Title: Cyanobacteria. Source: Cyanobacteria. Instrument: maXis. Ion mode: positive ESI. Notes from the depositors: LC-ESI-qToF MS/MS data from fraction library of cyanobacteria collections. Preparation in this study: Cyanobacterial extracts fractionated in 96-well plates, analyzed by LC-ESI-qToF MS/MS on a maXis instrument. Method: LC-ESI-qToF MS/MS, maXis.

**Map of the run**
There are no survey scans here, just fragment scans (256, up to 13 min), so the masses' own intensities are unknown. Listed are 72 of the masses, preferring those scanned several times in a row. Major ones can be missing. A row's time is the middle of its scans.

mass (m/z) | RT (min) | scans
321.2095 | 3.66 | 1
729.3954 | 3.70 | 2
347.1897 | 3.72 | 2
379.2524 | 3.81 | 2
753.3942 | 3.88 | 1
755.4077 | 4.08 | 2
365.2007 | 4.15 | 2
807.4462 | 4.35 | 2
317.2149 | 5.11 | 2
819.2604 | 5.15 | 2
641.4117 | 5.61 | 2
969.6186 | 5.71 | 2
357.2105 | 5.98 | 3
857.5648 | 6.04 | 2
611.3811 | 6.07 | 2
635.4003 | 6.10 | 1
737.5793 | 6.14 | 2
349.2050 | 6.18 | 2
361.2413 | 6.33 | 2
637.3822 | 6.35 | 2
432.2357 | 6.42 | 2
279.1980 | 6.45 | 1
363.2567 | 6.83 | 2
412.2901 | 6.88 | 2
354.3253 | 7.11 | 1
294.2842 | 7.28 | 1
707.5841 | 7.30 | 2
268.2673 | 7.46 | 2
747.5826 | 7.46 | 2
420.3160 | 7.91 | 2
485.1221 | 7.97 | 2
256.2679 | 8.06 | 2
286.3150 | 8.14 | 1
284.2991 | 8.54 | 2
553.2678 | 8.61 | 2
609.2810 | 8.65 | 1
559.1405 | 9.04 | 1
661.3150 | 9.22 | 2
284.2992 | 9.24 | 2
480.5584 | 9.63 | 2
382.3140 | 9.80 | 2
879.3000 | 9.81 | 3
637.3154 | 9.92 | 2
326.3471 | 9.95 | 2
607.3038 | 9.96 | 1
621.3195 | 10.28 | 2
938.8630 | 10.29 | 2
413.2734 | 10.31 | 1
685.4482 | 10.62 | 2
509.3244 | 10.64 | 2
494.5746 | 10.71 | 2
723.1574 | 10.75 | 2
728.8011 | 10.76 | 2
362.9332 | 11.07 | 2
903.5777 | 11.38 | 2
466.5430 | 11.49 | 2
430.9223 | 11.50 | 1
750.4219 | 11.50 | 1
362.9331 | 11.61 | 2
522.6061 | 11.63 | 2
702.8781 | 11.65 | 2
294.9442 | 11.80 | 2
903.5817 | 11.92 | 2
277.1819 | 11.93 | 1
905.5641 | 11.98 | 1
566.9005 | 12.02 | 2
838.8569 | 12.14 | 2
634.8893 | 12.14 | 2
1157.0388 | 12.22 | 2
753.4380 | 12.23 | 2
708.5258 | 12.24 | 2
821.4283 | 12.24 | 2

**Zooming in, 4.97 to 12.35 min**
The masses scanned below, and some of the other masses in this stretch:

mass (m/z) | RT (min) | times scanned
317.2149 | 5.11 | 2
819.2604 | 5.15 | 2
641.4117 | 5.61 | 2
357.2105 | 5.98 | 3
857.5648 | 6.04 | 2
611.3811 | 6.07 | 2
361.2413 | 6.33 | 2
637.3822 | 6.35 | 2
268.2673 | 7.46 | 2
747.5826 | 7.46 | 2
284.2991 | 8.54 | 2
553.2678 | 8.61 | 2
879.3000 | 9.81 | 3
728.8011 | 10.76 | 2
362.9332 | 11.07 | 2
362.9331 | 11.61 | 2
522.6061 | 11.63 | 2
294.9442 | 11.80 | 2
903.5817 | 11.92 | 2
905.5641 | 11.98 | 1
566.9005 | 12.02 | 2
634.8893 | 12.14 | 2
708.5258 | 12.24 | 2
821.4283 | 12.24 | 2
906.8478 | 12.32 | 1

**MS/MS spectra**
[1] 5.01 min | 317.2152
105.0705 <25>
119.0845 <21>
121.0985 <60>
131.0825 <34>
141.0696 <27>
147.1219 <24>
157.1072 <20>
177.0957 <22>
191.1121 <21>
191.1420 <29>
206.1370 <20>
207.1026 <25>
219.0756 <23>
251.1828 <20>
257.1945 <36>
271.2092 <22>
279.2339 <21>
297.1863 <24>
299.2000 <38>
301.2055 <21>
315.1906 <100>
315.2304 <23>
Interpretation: Ion formula probably C20H29O3+. A better scan would help confirm this. Some main peaks are unassigned, so the spectrum may be mixed.

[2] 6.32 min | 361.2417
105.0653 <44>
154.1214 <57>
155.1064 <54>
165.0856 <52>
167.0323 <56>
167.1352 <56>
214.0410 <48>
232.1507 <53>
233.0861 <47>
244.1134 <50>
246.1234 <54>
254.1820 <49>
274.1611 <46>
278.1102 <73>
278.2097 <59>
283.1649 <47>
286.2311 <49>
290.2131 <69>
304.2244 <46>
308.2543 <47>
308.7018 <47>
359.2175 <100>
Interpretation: Ion formula probably C22H33O4+. A better scan would help confirm this.

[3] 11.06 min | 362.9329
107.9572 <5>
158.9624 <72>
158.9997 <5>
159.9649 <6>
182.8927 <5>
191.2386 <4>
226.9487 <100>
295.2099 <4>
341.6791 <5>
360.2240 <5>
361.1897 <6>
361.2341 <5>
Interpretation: Reads as inorganic or metal-containing ion.

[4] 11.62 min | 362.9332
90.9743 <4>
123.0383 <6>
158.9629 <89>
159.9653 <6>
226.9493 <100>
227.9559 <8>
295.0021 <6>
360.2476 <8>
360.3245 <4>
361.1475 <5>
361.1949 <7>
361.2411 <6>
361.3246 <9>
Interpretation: Reads as inorganic or metal-containing ion.

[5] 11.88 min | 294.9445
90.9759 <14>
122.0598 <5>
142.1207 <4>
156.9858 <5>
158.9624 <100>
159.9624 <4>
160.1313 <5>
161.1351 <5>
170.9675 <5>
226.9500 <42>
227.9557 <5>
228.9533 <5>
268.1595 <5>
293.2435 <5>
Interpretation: Reads as inorganic or metal-containing ion.

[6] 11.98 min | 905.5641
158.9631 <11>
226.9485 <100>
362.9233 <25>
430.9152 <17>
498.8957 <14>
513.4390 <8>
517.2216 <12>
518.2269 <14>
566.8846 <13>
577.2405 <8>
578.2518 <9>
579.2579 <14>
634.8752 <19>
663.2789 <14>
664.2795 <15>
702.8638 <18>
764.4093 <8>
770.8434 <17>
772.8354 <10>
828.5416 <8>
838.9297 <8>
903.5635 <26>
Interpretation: Ion formula probably C55H75N4O7+. What was isolated is the M+2 isotope of that ion.

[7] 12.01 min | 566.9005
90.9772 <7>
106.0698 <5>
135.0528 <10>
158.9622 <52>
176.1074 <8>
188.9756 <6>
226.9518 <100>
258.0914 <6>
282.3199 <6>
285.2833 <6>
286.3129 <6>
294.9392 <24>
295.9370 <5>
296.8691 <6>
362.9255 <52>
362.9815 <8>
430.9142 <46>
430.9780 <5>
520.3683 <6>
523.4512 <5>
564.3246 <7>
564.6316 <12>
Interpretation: Reads as inorganic or metal-containing ion.

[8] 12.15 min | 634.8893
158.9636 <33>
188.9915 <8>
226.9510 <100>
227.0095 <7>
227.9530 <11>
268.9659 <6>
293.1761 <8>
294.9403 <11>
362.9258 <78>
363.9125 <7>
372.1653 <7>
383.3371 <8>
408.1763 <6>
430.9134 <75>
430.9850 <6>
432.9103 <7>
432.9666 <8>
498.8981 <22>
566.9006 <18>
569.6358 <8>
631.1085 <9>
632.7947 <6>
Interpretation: Reads as inorganic or metal-containing ion.

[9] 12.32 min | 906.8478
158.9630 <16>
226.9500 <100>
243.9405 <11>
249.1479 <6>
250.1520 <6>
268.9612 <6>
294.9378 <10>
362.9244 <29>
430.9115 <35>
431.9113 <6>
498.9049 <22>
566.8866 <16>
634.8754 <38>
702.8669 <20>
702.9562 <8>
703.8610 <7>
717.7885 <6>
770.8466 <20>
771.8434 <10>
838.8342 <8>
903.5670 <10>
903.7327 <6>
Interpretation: Ion formula probably C57H112NO6+. A better scan would help confirm this. Some main peaks are unassigned, so the spectrum may be mixed.

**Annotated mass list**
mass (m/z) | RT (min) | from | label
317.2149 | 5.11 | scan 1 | tentatively C20H29O3+ (the spectrum may be mixed)
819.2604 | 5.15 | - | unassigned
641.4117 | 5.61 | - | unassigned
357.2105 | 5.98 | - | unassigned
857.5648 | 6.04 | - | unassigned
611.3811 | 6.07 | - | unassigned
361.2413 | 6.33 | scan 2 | tentatively C22H33O4+
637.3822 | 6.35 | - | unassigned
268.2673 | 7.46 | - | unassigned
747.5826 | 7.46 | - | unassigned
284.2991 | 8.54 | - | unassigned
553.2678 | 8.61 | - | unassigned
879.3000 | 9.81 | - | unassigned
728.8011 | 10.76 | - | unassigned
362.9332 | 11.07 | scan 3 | probably an inorganic or metal-containing ion
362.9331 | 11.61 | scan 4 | probably an inorganic or metal-containing ion
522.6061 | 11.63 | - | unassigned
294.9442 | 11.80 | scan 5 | probably an inorganic or metal-containing ion
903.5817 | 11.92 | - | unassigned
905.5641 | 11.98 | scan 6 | perhaps an isotope peak of C55H75N4O7+
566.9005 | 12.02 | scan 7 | probably an inorganic or metal-containing ion
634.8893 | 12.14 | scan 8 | probably an inorganic or metal-containing ion
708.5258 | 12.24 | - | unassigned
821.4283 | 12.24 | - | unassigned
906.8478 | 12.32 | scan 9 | tentatively C57H112NO6+ (the spectrum may be mixed)